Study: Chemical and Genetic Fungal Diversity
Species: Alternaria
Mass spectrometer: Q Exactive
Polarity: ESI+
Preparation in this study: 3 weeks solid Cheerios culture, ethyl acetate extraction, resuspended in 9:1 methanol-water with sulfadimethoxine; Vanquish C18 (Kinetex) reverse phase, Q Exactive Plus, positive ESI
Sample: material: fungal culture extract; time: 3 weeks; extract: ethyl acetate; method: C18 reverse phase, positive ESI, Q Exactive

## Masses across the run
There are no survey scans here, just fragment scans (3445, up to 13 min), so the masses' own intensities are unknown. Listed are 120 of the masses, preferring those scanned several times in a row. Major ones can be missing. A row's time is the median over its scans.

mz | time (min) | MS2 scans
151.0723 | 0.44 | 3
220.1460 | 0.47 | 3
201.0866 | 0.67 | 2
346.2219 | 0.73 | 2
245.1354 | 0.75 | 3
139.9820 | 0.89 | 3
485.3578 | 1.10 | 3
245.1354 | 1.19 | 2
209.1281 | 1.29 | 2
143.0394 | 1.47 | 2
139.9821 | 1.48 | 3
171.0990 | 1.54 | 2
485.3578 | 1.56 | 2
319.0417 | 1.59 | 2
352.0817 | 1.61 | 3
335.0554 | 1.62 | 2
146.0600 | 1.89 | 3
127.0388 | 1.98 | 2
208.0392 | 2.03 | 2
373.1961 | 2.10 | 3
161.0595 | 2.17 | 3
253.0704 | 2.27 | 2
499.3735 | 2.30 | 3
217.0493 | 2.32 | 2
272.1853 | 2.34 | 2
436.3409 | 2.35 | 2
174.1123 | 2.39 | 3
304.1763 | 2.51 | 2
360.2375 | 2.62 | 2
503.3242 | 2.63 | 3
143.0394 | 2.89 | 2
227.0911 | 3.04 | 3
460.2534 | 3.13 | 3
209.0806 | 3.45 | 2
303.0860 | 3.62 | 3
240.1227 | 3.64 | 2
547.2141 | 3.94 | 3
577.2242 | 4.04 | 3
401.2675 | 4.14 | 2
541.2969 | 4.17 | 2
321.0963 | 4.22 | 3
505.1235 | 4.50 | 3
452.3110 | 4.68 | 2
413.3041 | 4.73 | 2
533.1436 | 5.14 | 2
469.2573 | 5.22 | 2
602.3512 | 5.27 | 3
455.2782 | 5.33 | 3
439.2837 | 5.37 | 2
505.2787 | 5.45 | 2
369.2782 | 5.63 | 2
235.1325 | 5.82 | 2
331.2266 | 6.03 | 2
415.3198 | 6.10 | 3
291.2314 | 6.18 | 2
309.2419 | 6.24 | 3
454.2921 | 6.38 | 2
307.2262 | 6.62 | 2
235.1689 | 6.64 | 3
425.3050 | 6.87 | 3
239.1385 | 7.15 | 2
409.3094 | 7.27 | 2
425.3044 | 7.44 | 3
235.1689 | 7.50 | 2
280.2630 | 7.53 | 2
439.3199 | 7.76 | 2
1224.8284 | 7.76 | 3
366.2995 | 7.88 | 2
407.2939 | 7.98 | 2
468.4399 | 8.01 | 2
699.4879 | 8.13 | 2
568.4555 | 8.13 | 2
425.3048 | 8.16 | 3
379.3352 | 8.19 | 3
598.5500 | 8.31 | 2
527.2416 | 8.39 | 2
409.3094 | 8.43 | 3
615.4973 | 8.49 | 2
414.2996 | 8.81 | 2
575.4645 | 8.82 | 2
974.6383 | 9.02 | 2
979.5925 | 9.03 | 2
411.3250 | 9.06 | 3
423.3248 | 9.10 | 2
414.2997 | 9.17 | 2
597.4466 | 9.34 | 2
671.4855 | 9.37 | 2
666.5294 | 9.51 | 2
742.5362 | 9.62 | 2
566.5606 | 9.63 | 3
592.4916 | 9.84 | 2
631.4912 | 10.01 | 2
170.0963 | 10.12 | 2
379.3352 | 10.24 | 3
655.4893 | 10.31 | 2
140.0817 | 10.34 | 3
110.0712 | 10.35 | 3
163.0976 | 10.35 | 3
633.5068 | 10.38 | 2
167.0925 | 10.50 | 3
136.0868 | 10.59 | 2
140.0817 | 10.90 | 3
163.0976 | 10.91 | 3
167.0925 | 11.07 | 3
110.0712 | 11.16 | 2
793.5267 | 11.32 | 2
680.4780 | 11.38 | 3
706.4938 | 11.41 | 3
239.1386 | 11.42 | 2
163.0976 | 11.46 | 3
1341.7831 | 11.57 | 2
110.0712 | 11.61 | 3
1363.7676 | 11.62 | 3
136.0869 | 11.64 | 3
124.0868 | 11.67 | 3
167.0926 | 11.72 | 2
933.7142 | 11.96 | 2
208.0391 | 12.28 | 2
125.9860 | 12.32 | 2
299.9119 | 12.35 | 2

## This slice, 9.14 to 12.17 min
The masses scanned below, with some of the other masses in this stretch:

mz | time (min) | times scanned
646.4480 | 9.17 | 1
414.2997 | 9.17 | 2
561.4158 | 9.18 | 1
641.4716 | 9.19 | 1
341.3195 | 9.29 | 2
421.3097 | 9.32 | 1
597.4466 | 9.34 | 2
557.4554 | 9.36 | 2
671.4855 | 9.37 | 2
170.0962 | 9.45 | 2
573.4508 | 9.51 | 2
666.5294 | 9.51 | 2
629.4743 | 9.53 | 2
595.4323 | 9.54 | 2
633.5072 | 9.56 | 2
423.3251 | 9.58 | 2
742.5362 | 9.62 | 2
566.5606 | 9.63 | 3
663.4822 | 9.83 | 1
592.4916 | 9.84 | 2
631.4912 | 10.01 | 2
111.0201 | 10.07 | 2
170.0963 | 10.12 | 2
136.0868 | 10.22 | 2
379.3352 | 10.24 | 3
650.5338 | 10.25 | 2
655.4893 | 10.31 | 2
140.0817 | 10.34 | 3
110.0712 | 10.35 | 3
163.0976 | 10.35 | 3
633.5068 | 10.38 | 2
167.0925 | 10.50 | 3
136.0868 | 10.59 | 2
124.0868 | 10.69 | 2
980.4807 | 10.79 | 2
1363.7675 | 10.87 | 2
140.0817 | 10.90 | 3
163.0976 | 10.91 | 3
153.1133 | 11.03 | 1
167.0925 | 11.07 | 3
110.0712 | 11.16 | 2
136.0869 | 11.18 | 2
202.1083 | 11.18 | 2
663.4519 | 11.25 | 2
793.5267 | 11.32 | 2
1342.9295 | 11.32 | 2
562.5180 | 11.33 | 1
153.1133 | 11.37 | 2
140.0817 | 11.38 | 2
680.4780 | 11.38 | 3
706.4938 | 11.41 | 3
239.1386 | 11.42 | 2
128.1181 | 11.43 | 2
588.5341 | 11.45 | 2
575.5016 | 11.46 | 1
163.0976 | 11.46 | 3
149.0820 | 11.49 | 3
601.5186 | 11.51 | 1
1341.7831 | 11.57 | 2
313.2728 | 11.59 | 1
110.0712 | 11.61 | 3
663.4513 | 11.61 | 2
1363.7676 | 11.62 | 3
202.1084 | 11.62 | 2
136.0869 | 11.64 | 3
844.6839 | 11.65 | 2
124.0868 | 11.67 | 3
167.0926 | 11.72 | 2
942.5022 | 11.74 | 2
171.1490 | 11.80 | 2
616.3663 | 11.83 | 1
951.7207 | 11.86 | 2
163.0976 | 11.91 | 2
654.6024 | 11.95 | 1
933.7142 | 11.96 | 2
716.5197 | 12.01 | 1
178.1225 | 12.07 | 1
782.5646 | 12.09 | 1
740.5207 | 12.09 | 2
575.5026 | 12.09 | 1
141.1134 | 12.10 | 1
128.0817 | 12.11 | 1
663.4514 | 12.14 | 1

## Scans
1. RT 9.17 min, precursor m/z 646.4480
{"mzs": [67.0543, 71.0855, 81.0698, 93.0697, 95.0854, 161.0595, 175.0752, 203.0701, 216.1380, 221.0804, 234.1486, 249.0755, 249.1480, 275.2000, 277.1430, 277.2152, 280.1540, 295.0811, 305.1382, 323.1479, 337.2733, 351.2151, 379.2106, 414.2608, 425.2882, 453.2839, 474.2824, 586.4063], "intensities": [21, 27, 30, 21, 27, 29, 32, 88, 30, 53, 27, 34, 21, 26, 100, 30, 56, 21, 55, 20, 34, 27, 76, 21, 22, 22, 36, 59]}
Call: Small ions: 95.0854 C7H11+, 93.0697 C7H9+, 81.0698 C6H9+, 71.0855 C5H11+, 67.0543 C5H7+.

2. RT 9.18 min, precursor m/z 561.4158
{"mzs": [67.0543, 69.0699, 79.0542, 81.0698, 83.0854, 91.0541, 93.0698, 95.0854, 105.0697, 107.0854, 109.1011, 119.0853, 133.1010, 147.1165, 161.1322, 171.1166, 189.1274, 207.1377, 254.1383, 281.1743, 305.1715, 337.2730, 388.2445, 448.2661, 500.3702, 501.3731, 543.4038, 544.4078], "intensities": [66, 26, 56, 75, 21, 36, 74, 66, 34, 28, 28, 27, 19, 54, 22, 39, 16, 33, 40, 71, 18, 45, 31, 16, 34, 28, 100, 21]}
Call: Ion formula probably C34H57O6+.
Peaks: m/z 67.0543 C5H7+; m/z 69.0699 C5H9+; m/z 79.0542 C6H7+; m/z 81.0698 C6H9+; m/z 83.0854 C6H11+; m/z 91.0541 C7H7+; m/z 93.0698 C7H9+; m/z 95.0854 C7H11+; m/z 105.0697 C8H9+; m/z 107.0854 C8H11+; m/z 109.1011 C8H13+; m/z 119.0853 C9H11+; m/z 133.1010 C10H13+; m/z 147.1165 C11H15+; m/z 161.1322 C12H17+; m/z 171.1166 C13H15+; m/z 189.1274 C13H17O+; m/z 207.1377 C13H19O2+; m/z 281.1743 C16H25O4+; m/z 337.2730 C21H37O3+; m/z 543.4038 C34H55O5+ loss of H2O

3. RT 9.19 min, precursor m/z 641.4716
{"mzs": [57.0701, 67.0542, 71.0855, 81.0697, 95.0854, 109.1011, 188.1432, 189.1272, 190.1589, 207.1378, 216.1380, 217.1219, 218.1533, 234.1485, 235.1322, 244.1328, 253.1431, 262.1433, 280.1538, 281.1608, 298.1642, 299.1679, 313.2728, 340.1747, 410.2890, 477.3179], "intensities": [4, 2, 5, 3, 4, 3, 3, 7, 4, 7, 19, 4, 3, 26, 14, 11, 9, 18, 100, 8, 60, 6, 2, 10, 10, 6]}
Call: Ion formula probably C35H65N2O8+. Estimated probability 0.67.
Peaks: m/z 57.0701 C4H9+; m/z 71.0855 C5H11+; m/z 95.0854 C7H11+; m/z 189.1272 C13H17O+; m/z 190.1589 C13H20N+; m/z 207.1378 C13H19O2+; m/z 216.1380 C14H18NO+; m/z 217.1219 C14H17O2+; m/z 234.1485 C14H20NO2+; m/z 235.1322 C14H19O3+; m/z 244.1328 C15H18NO2+; m/z 253.1431 C14H21O4+; m/z 262.1433 C15H20NO3+; m/z 280.1538 C15H22NO4+; m/z 298.1642 C15H24NO5+; m/z 340.1747 C17H26NO6+; m/z 410.2890 C23H40NO5+; m/z 477.3179 C23H45N2O8+

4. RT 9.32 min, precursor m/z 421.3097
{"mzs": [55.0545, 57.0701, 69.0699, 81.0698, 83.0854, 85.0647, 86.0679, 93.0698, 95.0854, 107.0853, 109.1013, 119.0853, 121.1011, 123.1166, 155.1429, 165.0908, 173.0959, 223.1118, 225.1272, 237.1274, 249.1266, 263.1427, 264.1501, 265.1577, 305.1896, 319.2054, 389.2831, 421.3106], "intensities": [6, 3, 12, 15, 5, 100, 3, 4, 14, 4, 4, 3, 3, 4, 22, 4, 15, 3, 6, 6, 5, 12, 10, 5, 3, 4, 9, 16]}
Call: Ion formula probably C29H41O2+. Estimated probability 0.56.
Peaks: m/z 55.0545 C4H7+; m/z 69.0699 C5H9+; m/z 81.0698 C6H9+; m/z 83.0854 C6H11+; m/z 85.0647 C5H9O+; m/z 95.0854 C7H11+; m/z 123.1166 C9H15+; m/z 155.1429 C10H19O+; m/z 173.0959 C12H13O+; m/z 225.1272 C16H17O+; m/z 237.1274 C17H17O+; m/z 249.1266 C18H17O+; m/z 263.1427 C19H19O+; m/z 265.1577 C19H21O+; m/z 389.2831 C28H37O+ loss of CH4O; m/z 421.3106 C29H41O2+ (precursor)

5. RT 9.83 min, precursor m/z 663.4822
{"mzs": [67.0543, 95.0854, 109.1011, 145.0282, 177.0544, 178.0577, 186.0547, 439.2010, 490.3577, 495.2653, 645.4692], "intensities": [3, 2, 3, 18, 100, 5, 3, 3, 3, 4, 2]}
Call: C39H67O8+; most likely C39H66O8 as [M+H]+. No structure assigned. Estimated probability 0.97. Likely class: Cinnamic acids and derivatives.
Possible structures for C39H66O8 [M+H]+ (probability): COc1cc(C=CC(=O)OCCCCCCCCCCCCCCCCCCCCCCCCCC(=O)OCC(O)CO)ccc1O: 0.46; something else: 0.54
Peaks: m/z 145.0282 C9H5O2+; m/z 177.0544 C10H9O3+

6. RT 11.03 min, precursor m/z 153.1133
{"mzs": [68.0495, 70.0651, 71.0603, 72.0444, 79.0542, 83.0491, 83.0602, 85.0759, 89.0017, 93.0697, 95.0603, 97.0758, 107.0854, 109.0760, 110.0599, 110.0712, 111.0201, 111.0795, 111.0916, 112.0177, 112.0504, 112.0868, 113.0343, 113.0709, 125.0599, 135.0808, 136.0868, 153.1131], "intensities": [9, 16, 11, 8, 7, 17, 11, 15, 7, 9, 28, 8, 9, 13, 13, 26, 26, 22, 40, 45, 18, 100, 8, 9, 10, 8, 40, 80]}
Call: Composition C7H13N4+; not identified further. Estimated probability 0.97.
Peaks: m/z 68.0495 C4H6N+ loss of C3H7N3; m/z 70.0651 C4H8N+ loss of C3H5N3; m/z 71.0603 C3H7N2+ loss of C4H6N2; m/z 83.0602 C4H7N2+ loss of C3H6N2; m/z 85.0759 C4H9N2+ loss of C3H4N2; m/z 95.0603 C5H7N2+ loss of C2H6N2; m/z 97.0758 C5H9N2+ loss of C2H4N2; m/z 109.0760 C6H9N2+ loss of CH4N2; m/z 110.0712 C5H8N3+ loss of C2H5N; m/z 111.0916 C6H11N2+ loss of CH2N2; m/z 112.0868 C5H10N3+ loss of C2H3N; m/z 136.0868 C7H10N3+ loss of NH3; m/z 153.1131 C7H13N4+ (precursor)

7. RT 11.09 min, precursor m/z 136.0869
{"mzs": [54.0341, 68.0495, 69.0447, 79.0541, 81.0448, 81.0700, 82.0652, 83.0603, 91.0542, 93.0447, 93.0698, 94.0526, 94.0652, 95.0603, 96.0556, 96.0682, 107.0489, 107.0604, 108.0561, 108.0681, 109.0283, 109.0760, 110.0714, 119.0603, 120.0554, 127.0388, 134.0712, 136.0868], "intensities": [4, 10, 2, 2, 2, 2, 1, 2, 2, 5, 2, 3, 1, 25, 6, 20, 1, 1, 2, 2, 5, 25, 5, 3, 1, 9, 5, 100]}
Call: Composition C7H10N3+; not identified further. Estimated probability 0.94.
Peaks: m/z 54.0341 C3H4N+ loss of C4H6N2; m/z 68.0495 C4H6N+ loss of C3H4N2; m/z 69.0447 C3H5N2+ loss of C4H5N; m/z 79.0541 C6H7+ loss of CH3N3; m/z 81.0448 C4H5N2+ loss of C3H5N; m/z 81.0700 C6H9+ loss of CHN3; m/z 82.0652 C5H8N+ loss of C2H2N2; m/z 83.0603 C4H7N2+ loss of C3H3N; m/z 93.0447 C5H5N2+ loss of C2H5N; m/z 94.0526 C5H6N2+•; m/z 94.0652 C6H8N+ loss of CH2N2; m/z 95.0603 C5H7N2+ loss of C2H3N; m/z 96.0556 C4H6N3+ loss of C3H4; m/z 107.0604 C6H7N2+ loss of CH3N; m/z 108.0561 C5H6N3+ loss of C2H4; m/z 109.0760 C6H9N2+ loss of HCN; m/z 110.0714 C5H8N3+ loss of C2H2; m/z 119.0603 C7H7N2+ loss of NH3; m/z 120.0554 C6H6N3+ loss of CH4; m/z 136.0868 C7H10N3+ (precursor)

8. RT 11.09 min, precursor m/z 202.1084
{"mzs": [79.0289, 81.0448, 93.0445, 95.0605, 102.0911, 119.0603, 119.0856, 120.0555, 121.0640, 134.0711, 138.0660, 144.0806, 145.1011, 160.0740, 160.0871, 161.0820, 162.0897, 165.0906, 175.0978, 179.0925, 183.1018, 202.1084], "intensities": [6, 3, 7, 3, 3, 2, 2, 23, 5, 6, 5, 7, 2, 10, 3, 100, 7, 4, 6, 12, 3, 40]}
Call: Composition C10H12N5+; not identified further. Estimated probability 0.99.
Peaks: m/z 79.0289 C4H3N2+; m/z 93.0445 C5H5N2+; m/z 120.0555 C6H6N3+ loss of C4H6N2; m/z 134.0711 C7H8N3+ loss of C3H4N2; m/z 161.0820 C8H9N4+ loss of C2H3N; m/z 175.0978 C9H11N4+ loss of HCN; m/z 202.1084 C10H12N5+ (precursor)

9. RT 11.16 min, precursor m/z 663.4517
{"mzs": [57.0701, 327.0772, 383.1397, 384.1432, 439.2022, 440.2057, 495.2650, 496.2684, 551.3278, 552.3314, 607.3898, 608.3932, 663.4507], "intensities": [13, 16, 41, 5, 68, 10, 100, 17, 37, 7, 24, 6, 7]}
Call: Putatively Tris(2,4-di-tert-butylphenyl)phosphate (C42H63O4P, [M+H]+): CC(C)(C)c1ccc(OP(=O)(Oc2ccc(C(C)(C)C)cc2C(C)(C)C)Oc2ccc(C(C)(C)C)cc2C(C)(C)C)c(C(C)(C)C)c1. Compound class: Organic acids and derivatives > Organic phosphoric acids and derivatives.
Peaks: m/z 327.0772 C18H16O4P+; m/z 383.1397 C22H24O4P+; m/z 439.2022 C26H32O4P+; m/z 495.2650 C30H40O4P+; m/z 551.3278 C34H48O4P+; m/z 607.3898 C38H56O4P+ loss of C4H8; m/z 663.4507 C42H64O4P+ (precursor)

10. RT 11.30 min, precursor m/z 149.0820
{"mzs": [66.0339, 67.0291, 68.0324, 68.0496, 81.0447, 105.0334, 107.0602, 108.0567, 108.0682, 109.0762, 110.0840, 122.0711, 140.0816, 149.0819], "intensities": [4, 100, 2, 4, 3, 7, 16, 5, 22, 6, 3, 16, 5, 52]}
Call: Composition C7H9N4+; not identified further. Estimated probability 1.00.
Peaks: m/z 66.0339 C4H4N+ loss of C3H5N3; m/z 67.0291 C3H3N2+ loss of C4H6N2; m/z 107.0602 C6H7N2+ loss of CH2N2; m/z 108.0682 C6H8N2+•; m/z 109.0762 C6H9N2+ loss of CN2; m/z 122.0711 C6H8N3+ loss of HCN; m/z 149.0819 C7H9N4+ (precursor)

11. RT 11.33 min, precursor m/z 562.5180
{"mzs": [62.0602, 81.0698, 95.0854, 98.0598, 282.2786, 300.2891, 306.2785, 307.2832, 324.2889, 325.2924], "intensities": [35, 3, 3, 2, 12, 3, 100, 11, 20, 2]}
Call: C36H68NO3+; most likely C36H67NO3 as [M+H]+. No structure assigned. Estimated probability 0.78. Likely class: Fatty Acyls.
Possible structures for C36H67NO3 [M+H]+ (probability): CCCCCC=CCC=CCCCCCCCC(=O)NCCOC(=O)CCCCCCCCCCCCCCC (in silico): 0.15; N-hexadecanoyl-N-(2-hydroxyethyl)octadeca-9,12-dienamide, CCCCCC=CCC=CCCCCCCCC(=O)N(CCO)C(=O)CCCCCCCCCCCCCCC: 0.07; 2-(hexadecanoylamino)ethyl (9Z,12Z)-octadeca-9,12-dienoate, CCCCCC=CCC=CCCCCCCCC(=O)OCCNC(=O)CCCCCCCCCCCCCCC: 0.06; something else: 0.72
Peaks: m/z 62.0602 C2H8NO+; m/z 282.2786 C18H36NO+; m/z 306.2785 C20H36NO+; m/z 324.2889 C20H38NO2+

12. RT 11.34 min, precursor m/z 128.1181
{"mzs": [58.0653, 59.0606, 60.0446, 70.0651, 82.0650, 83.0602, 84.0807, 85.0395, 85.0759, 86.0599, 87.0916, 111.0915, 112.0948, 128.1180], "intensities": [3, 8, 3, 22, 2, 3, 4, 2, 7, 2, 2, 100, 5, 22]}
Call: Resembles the [M+H]+ spectrum of 1-Methylhistamine (Cn1cnc(CCN)c1, m/z 126.1026); the precursor differs by +H2. Likely C6H13N3, observed as [M+H]+. Treat the relationship as a lead only.
Peaks: m/z 58.0653 C3H8N+ loss of C3H6N2; m/z 70.0651 C4H8N+ loss of C2H6N2; m/z 82.0650 C5H8N+ loss of CH6N2; m/z 83.0602 C4H7N2+ loss of C2H7N; m/z 84.0807 C5H10N+ loss of CH4N2; m/z 111.0915 C6H11N2+ loss of NH3; m/z 128.1180 C6H14N3+ (precursor)

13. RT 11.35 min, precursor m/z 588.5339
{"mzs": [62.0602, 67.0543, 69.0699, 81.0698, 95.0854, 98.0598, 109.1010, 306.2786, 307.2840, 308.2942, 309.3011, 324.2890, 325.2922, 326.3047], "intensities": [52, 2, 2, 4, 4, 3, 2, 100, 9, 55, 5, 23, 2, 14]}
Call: C38H70NO3+; most likely C38H69NO3 as [M+H]+. No structure assigned. Estimated probability 0.92. Likely class: Fatty Acyls.
Possible structures for C38H69NO3 [M+H]+ (probability): CCCCCC=CCC=CCCCCCCCC(=O)NCCOC(=O)CCCCCCCC=CCCCCCCCC (in silico): 0.19; something else: 0.81
Peaks: m/z 62.0602 C2H8NO+; m/z 81.0698 C6H9+; m/z 95.0854 C7H11+; m/z 306.2786 C20H36NO+; m/z 308.2942 C20H38NO+; m/z 324.2890 C20H38NO2+; m/z 326.3047 C20H40NO2+

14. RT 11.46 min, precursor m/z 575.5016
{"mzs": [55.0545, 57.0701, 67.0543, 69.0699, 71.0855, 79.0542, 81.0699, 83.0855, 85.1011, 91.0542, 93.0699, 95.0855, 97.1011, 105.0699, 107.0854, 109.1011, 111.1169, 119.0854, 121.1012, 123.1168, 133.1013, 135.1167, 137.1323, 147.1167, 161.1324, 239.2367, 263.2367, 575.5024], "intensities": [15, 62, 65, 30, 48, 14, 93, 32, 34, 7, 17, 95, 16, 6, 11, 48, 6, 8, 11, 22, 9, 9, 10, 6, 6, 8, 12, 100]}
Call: C37H67O4+; most likely C37H68O5 as [M+H-H2O]+. No structure assigned. Estimated probability 0.95. Likely class: Glycerolipids.
Peaks: m/z 55.0545 C4H7+; m/z 57.0701 C4H9+; m/z 67.0543 C5H7+; m/z 69.0699 C5H9+; m/z 71.0855 C5H11+; m/z 79.0542 C6H7+; m/z 81.0699 C6H9+; m/z 83.0855 C6H11+; m/z 85.1011 C6H13+; m/z 91.0542 C7H7+; m/z 93.0699 C7H9+; m/z 95.0855 C7H11+; m/z 97.1011 C7H13+; m/z 105.0699 C8H9+; m/z 107.0854 C8H11+; m/z 109.1011 C8H13+; m/z 111.1169 C8H15+; m/z 119.0854 C9H11+; m/z 123.1168 C9H15+; m/z 133.1013 C10H13+; m/z 135.1167 C10H15+; m/z 137.1323 C10H17+; m/z 147.1167 C11H15+; m/z 161.1324 C12H17+; m/z 239.2367 C16H31O+; m/z 263.2367 C18H31O+; m/z 575.5024 C37H67O4+ (precursor)

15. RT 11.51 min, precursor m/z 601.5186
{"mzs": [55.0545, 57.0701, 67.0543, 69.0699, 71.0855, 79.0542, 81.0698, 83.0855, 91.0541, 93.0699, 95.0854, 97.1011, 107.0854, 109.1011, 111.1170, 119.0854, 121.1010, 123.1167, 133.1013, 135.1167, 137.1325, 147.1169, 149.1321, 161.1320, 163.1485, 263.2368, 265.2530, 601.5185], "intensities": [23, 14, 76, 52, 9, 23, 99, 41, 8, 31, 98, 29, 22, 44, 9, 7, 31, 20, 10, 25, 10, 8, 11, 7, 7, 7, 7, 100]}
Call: C39H69O4+; most likely C39H70O5 as [M+H-H2O]+. No structure assigned. Estimated probability 0.91. Likely class: Glycerolipids.
Peaks: m/z 55.0545 C4H7+; m/z 57.0701 C4H9+; m/z 67.0543 C5H7+; m/z 69.0699 C5H9+; m/z 71.0855 C5H11+; m/z 79.0542 C6H7+; m/z 81.0698 C6H9+; m/z 83.0855 C6H11+; m/z 91.0541 C7H7+; m/z 93.0699 C7H9+; m/z 95.0854 C7H11+; m/z 97.1011 C7H13+; m/z 107.0854 C8H11+; m/z 109.1011 C8H13+; m/z 111.1170 C8H15+; m/z 119.0854 C9H11+; m/z 123.1167 C9H15+; m/z 133.1013 C10H13+; m/z 135.1167 C10H15+; m/z 137.1325 C10H17+; m/z 147.1169 C11H15+; m/z 149.1321 C11H17+; m/z 161.1320 C12H17+; m/z 163.1485 C12H19+; m/z 263.2368 C18H31O+; m/z 265.2530 C18H33O+; m/z 601.5185 C39H69O4+ (precursor)

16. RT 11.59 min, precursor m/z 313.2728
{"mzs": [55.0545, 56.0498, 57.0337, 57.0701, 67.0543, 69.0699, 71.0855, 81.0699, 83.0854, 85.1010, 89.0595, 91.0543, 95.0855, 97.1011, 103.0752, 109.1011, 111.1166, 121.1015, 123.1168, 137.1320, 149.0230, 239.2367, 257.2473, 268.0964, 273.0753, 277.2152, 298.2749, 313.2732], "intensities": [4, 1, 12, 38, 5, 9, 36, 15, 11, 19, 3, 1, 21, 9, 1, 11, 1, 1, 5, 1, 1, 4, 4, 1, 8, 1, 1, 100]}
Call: Lipid MG 16:0 (C19H38O4, [M+H-H2O]+); chains and positions are not fixed. Estimated probability 0.91.
Peaks: m/z 55.0545 C4H7+; m/z 57.0337 C3H5O+; m/z 57.0701 C4H9+; m/z 67.0543 C5H7+; m/z 69.0699 C5H9+; m/z 71.0855 C5H11+; m/z 81.0699 C6H9+; m/z 83.0854 C6H11+; m/z 85.1010 C6H13+; m/z 95.0855 C7H11+; m/z 97.1011 C7H13+; m/z 109.1011 C8H13+; m/z 123.1168 C9H15+; m/z 239.2367 C16H31O+ loss of C3H6O2; m/z 257.2473 C16H33O2+ loss of C3H4O; m/z 313.2732 C19H37O3+ (precursor)

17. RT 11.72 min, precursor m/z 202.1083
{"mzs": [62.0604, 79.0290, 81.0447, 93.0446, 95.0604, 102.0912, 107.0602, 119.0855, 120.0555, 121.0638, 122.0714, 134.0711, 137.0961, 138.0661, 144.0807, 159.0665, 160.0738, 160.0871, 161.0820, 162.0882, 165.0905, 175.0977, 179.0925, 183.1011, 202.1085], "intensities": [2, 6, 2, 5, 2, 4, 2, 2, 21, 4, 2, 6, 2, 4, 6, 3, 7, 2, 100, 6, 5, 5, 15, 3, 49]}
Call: Composition C10H12N5+; not identified further. Estimated probability 0.99.
Peaks: m/z 79.0290 C4H3N2+; m/z 93.0446 C5H5N2+; m/z 120.0555 C6H6N3+ loss of C4H6N2; m/z 134.0711 C7H8N3+ loss of C3H4N2; m/z 161.0820 C8H9N4+ loss of C2H3N; m/z 175.0977 C9H11N4+ loss of HCN; m/z 202.1085 C10H12N5+ (precursor)

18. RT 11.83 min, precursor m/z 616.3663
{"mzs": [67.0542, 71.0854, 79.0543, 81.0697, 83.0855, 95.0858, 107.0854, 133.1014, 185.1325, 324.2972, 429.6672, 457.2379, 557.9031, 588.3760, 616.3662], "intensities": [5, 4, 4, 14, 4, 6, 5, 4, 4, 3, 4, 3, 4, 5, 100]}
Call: C30H51N5NaO7+; most likely C30H51N5O7 as [M+Na]+. No structure assigned. Estimated probability 0.93. Likely class: Peptidomimetics. This ion alone may not settle the call.
Peaks: m/z 67.0542 C5H7+; m/z 71.0854 C5H11+; m/z 79.0543 C6H7+; m/z 81.0697 C6H9+; m/z 83.0855 C6H11+; m/z 95.0858 C7H11+; m/z 107.0854 C8H11+; m/z 133.1014 C10H13+; m/z 185.1325 C14H17+; m/z 324.2972 C17H39N3NaO+; m/z 616.3662 C30H51N5NaO7+ (precursor)

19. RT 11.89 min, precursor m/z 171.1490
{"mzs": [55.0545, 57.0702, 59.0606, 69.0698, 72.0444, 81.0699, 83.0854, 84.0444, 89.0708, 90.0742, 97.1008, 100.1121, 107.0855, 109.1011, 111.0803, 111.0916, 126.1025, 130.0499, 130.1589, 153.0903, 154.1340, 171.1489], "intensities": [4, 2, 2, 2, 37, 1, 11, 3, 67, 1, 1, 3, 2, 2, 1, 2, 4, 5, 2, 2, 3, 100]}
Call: C9H19N2O+; most likely C9H18N2O as [M+H]+. No structure assigned. Estimated probability 0.92.
Possible structures for C9H18N2O [M+H]+ (probability): 3-Cyclohexyl-1,1-dimethylurea, CN(C)C(=O)NC1CCCCC1: 0.14; something else: 0.86
Peaks: m/z 55.0545 C4H7+; m/z 72.0444 C3H6NO+ loss of C6H13N; m/z 83.0854 C6H11+ loss of C3H8N2O; m/z 84.0444 C4H6NO+ loss of C5H13N; m/z 89.0708 C3H9N2O+ loss of C6H10; m/z 100.1121 C6H14N+ loss of C3H5NO; m/z 171.1489 C9H19N2O+ (precursor)

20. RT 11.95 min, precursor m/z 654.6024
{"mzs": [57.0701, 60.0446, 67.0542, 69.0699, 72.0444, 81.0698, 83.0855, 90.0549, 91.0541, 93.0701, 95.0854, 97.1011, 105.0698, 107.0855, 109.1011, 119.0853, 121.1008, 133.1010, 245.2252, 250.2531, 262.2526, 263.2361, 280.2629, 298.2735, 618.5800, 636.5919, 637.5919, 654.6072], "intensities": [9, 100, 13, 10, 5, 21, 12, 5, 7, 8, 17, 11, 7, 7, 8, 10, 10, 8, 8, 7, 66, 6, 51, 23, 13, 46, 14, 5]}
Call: C40H80NO5+; most likely C40H79NO5 as [M+H]+. No structure assigned. Estimated probability 0.98. Likely class: Sphingolipids.
Peaks: m/z 57.0701 C4H9+; m/z 60.0446 C2H6NO+; m/z 67.0542 C5H7+; m/z 69.0699 C5H9+; m/z 72.0444 C3H6NO+; m/z 81.0698 C6H9+; m/z 83.0855 C6H11+; m/z 90.0549 C3H8NO2+; m/z 91.0541 C7H7+; m/z 93.0701 C7H9+; m/z 95.0854 C7H11+; m/z 97.1011 C7H13+; m/z 105.0698 C8H9+; m/z 107.0855 C8H11+; m/z 109.1011 C8H13+; m/z 119.0853 C9H11+; m/z 133.1010 C10H13+; m/z 245.2252 C18H29+; m/z 250.2531 C17H32N+; m/z 262.2526 C18H32N+; m/z 263.2361 C18H31O+; m/z 280.2629 C18H34NO+; m/z 298.2735 C18H36NO2+; m/z 618.5800 C40H76NO3+ loss of 2 H2O; m/z 636.5919 C40H78NO4+ loss of H2O; m/z 654.6072 C40H80NO5+ (precursor)

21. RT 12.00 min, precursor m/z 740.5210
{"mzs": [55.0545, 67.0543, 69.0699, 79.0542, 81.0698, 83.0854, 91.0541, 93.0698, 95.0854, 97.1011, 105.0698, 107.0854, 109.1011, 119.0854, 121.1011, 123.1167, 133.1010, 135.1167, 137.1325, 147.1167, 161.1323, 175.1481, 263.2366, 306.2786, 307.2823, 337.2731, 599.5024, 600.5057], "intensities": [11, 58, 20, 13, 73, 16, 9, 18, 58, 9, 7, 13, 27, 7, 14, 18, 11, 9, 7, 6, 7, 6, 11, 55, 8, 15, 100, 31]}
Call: PE 36:4, C41H74NO8P, [M+H]+; phosphatidylethanolamine by its class-specific fragments.
Peaks: m/z 55.0545 C4H7+; m/z 67.0543 C5H7+; m/z 69.0699 C5H9+; m/z 79.0542 C6H7+; m/z 81.0698 C6H9+; m/z 83.0854 C6H11+; m/z 91.0541 C7H7+; m/z 93.0698 C7H9+; m/z 95.0854 C7H11+; m/z 97.1011 C7H13+; m/z 105.0698 C8H9+; m/z 107.0854 C8H11+; m/z 109.1011 C8H13+; m/z 119.0854 C9H11+; m/z 123.1167 C9H15+; m/z 133.1010 C10H13+; m/z 135.1167 C10H15+; m/z 137.1325 C10H17+; m/z 147.1167 C11H15+; m/z 161.1323 C12H17+; m/z 175.1481 C13H19+; m/z 263.2366 C18H31O+; m/z 306.2786 C20H36NO+; m/z 337.2731 C21H37O3+; m/z 599.5024 C39H67O4+

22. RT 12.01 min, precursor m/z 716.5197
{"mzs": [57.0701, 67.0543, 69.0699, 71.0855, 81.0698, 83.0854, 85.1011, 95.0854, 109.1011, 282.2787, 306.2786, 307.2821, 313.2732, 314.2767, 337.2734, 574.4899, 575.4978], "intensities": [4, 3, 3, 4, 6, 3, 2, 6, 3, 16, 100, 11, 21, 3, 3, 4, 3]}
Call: Composition C39H75NO8P+; not identified further. Estimated probability 0.96. Likely class: Glycerophospholipids.
Peaks: m/z 57.0701 C4H9+; m/z 81.0698 C6H9+; m/z 95.0854 C7H11+; m/z 282.2787 C18H36NO+; m/z 306.2786 C20H36NO+; m/z 313.2732 C19H37O3+

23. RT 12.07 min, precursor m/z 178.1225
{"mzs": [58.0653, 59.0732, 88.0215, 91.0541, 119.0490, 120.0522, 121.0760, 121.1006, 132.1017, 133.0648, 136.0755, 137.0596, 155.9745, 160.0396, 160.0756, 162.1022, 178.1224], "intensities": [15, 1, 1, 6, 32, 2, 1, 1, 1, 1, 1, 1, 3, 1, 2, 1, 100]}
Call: Composition C11H16NO+; not identified further. Estimated probability 1.00.
Possible structures for C11H16NO [M]+ (probability): (3-formylphenyl)methyl-trimethylazanium, C[N+](C)(C)Cc1cccc(C=O)c1: 0.20; (2-formylphenyl)methyl-trimethylazanium, C[N+](C)(C)Cc1ccccc1C=O: 0.20; trimethyl(phenacyl)azanium, C[N+](C)(C)CC(=O)c1ccccc1: 0.16; (4-formylphenyl)methyl-trimethylazanium, C[N+](C)(C)Cc1ccc(C=O)cc1: 0.04; something else: 0.40
Peaks: m/z 58.0653 C3H8N+; m/z 91.0541 C7H7+ loss of C4H9NO; m/z 119.0490 C8H7O+ loss of C3H9N; m/z 136.0755 C8H10NO+ loss of C3H6; m/z 178.1224 C11H16NO+ (precursor)

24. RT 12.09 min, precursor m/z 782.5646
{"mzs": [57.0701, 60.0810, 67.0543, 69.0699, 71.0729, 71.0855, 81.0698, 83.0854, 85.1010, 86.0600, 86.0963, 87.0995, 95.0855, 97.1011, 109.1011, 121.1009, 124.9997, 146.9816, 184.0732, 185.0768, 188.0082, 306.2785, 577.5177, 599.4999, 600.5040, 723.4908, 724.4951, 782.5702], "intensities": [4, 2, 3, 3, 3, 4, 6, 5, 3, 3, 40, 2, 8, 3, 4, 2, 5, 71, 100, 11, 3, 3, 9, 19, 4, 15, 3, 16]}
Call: Composition C42H82NNaO8P+; not identified further. Estimated probability 0.95. Likely class: Glycerophospholipids.
Peaks: m/z 57.0701 C4H9+; m/z 71.0855 C5H11+; m/z 81.0698 C6H9+; m/z 83.0854 C6H11+; m/z 86.0963 C5H12N+; m/z 95.0855 C7H11+; m/z 109.1011 C8H13+; m/z 146.9816 C2H5NaO4P+; m/z 599.4999 C37H68NaO4+; m/z 723.4908 C39H73NaO8P+ loss of C3H9N; m/z 782.5702 C42H82NNaO8P+ (precursor)

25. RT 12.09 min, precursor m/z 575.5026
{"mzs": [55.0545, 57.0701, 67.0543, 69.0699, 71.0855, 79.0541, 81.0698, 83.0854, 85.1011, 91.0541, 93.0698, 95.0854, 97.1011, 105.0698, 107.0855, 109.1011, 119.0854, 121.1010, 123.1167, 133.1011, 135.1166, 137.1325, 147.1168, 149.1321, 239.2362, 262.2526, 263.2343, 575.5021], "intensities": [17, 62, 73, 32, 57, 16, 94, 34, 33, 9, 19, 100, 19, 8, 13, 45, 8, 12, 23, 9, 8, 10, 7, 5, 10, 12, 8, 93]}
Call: C37H67O4+; most likely C37H68O5 as [M+H-H2O]+. No structure assigned. Estimated probability 0.95. Likely class: Glycerolipids.
Peaks: m/z 55.0545 C4H7+; m/z 57.0701 C4H9+; m/z 67.0543 C5H7+; m/z 69.0699 C5H9+; m/z 71.0855 C5H11+; m/z 79.0541 C6H7+; m/z 81.0698 C6H9+; m/z 83.0854 C6H11+; m/z 85.1011 C6H13+; m/z 91.0541 C7H7+; m/z 93.0698 C7H9+; m/z 95.0854 C7H11+; m/z 97.1011 C7H13+; m/z 105.0698 C8H9+; m/z 107.0855 C8H11+; m/z 109.1011 C8H13+; m/z 119.0854 C9H11+; m/z 123.1167 C9H15+; m/z 133.1011 C10H13+; m/z 135.1166 C10H15+; m/z 137.1325 C10H17+; m/z 147.1168 C11H15+; m/z 149.1321 C11H17+; m/z 239.2362 C16H31O+; m/z 575.5021 C37H67O4+ (precursor)

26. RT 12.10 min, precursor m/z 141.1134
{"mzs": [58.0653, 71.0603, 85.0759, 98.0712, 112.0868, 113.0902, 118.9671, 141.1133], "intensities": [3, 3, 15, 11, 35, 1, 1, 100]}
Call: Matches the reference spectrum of Methenamine. Formula C6H12N4, ion [M+H]+, structure C1N2CN3CN1CN(C2)C3. Compound class: Organoheterocyclic compounds > Triazinanes.
Peaks: m/z 58.0653 C3H8N+ loss of C3H5N3; m/z 71.0603 C3H7N2+ loss of C3H6N2; m/z 85.0759 C4H9N2+ loss of C2H4N2; m/z 98.0712 C4H8N3+ loss of C2H5N; m/z 112.0868 C5H10N3+ loss of CH3N; m/z 141.1133 C6H13N4+ (precursor)

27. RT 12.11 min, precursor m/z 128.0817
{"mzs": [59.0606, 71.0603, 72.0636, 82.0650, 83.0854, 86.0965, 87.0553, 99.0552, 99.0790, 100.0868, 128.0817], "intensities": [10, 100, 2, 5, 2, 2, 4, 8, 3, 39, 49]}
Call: C5H10N3O+; most likely C5H9N3O as [M+H]+. No structure assigned. Estimated probability 0.98.
Peaks: m/z 59.0606 C2H7N2+ loss of C3H3NO; m/z 71.0603 C3H7N2+ loss of C2H3NO; m/z 87.0553 C3H7N2O+ loss of C2H3N; m/z 99.0552 C4H7N2O+ loss of CH3N; m/z 100.0868 C4H10N3+ loss of CO; m/z 128.0817 C5H10N3O+ (precursor)

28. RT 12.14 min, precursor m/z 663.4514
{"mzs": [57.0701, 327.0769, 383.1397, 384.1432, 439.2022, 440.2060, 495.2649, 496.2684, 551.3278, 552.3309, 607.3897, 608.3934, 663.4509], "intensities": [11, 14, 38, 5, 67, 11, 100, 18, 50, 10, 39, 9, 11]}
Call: [M+H]+ of Tris(2,4-di-tert-butylphenyl)phosphate (C42H63O4P); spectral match. CC(C)(C)c1ccc(OP(=O)(Oc2ccc(C(C)(C)C)cc2C(C)(C)C)Oc2ccc(C(C)(C)C)cc2C(C)(C)C)c(C(C)(C)C)c1. Compound class: Organic acids and derivatives / Organic phosphoric acids and derivatives.
Peaks: m/z 327.0769 C18H16O4P+; m/z 383.1397 C22H24O4P+; m/z 439.2022 C26H32O4P+; m/z 495.2649 C30H40O4P+; m/z 551.3278 C34H48O4P+; m/z 607.3897 C38H56O4P+ loss of C4H8; m/z 663.4509 C42H64O4P+ (precursor)

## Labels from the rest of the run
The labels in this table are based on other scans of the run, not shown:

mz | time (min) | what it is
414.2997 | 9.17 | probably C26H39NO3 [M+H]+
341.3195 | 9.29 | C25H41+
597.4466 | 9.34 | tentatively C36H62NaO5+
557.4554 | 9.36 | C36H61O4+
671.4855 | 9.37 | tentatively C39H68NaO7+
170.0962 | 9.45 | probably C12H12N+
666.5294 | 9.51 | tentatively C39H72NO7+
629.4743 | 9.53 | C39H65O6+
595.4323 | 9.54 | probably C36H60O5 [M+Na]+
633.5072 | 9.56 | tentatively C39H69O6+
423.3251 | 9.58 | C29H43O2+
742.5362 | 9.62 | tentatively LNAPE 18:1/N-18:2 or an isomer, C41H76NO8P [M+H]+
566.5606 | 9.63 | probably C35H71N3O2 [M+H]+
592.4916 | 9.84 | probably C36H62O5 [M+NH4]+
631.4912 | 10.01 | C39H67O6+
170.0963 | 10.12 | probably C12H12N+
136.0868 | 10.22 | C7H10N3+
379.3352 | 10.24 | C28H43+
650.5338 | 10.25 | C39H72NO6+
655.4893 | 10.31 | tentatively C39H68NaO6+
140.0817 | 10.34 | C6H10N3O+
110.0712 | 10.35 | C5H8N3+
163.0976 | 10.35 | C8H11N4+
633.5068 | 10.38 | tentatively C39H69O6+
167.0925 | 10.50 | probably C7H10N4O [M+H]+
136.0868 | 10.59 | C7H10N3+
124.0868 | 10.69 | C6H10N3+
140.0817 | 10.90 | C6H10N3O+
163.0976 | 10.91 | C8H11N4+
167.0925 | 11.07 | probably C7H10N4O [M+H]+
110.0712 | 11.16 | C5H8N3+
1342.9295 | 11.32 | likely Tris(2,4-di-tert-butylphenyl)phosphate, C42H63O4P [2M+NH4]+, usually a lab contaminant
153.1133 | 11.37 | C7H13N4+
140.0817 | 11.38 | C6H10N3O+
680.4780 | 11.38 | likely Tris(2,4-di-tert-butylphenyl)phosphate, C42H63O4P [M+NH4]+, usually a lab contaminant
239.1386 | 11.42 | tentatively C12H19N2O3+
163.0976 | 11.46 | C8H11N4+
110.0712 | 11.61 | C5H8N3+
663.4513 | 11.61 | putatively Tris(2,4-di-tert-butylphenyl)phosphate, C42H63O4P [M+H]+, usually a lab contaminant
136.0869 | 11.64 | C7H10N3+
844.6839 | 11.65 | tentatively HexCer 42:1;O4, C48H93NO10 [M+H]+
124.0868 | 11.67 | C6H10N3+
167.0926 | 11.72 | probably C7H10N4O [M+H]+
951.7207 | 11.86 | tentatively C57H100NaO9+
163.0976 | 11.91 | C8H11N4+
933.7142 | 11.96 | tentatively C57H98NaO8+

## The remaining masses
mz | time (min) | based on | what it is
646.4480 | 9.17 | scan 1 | unassigned
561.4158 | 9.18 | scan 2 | tentatively C34H57O6+
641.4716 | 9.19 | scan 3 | tentatively C35H65N2O8+
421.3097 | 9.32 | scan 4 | tentatively C29H41O2+
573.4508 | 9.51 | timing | probably [M+H]+ of the molecule that gives 595.4323 (C36H60O5)
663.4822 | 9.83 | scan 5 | probably C39H66O8 [M+H]+
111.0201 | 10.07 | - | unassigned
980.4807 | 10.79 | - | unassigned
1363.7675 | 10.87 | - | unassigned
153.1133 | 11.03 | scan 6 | C7H13N4+
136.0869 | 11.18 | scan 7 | C7H10N3+
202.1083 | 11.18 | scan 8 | C10H12N5+
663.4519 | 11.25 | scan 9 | putatively Tris(2,4-di-tert-butylphenyl)phosphate, C42H63O4P [M+H]+, usually a lab contaminant
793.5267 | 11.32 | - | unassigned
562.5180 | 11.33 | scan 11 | probably C36H67NO3 [M+H]+
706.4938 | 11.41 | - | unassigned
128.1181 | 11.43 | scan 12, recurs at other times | probably C6H13N3 [M+H]+ (perhaps background, or a peak's tail)
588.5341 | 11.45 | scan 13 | probably C38H69NO3 [M+H]+
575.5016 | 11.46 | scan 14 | probably C37H68O5 [M+H-H2O]+
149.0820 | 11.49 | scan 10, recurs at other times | C7H9N4+ (perhaps background, or a peak's tail)
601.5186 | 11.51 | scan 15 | probably C39H70O5 [M+H-H2O]+
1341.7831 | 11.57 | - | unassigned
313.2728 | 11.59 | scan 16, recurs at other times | MG 16:0, C19H38O4 [M+H-H2O]+ (perhaps background, or a peak's tail)
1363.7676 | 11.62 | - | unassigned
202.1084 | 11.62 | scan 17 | C10H12N5+
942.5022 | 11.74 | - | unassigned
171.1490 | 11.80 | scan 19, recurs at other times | probably C9H18N2O [M+H]+ (perhaps background, or a peak's tail)
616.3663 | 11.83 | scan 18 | probably C30H51N5O7 [M+Na]+
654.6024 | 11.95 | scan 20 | probably C40H79NO5 [M+H]+
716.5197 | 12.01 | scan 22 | C39H75NO8P+
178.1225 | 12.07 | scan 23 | C11H16NO+
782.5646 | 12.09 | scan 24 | C42H82NNaO8P+
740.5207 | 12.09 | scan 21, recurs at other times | PE 36:4, C41H74NO8P [M+H]+ (perhaps background, or a peak's tail)
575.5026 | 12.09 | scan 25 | probably C37H68O5 [M+H-H2O]+
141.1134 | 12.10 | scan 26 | putatively Methenamine, C6H12N4 [M+H]+, usually a lab contaminant
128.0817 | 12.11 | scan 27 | probably C5H9N3O [M+H]+
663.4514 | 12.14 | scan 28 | putatively Tris(2,4-di-tert-butylphenyl)phosphate, C42H63O4P [M+H]+, usually a lab contaminant

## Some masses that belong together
- At 9.54 min, 2 masses probably come from one molecule, C36H60O5: 595.4323 [M+Na]+ and 573.4508 [M+H]+.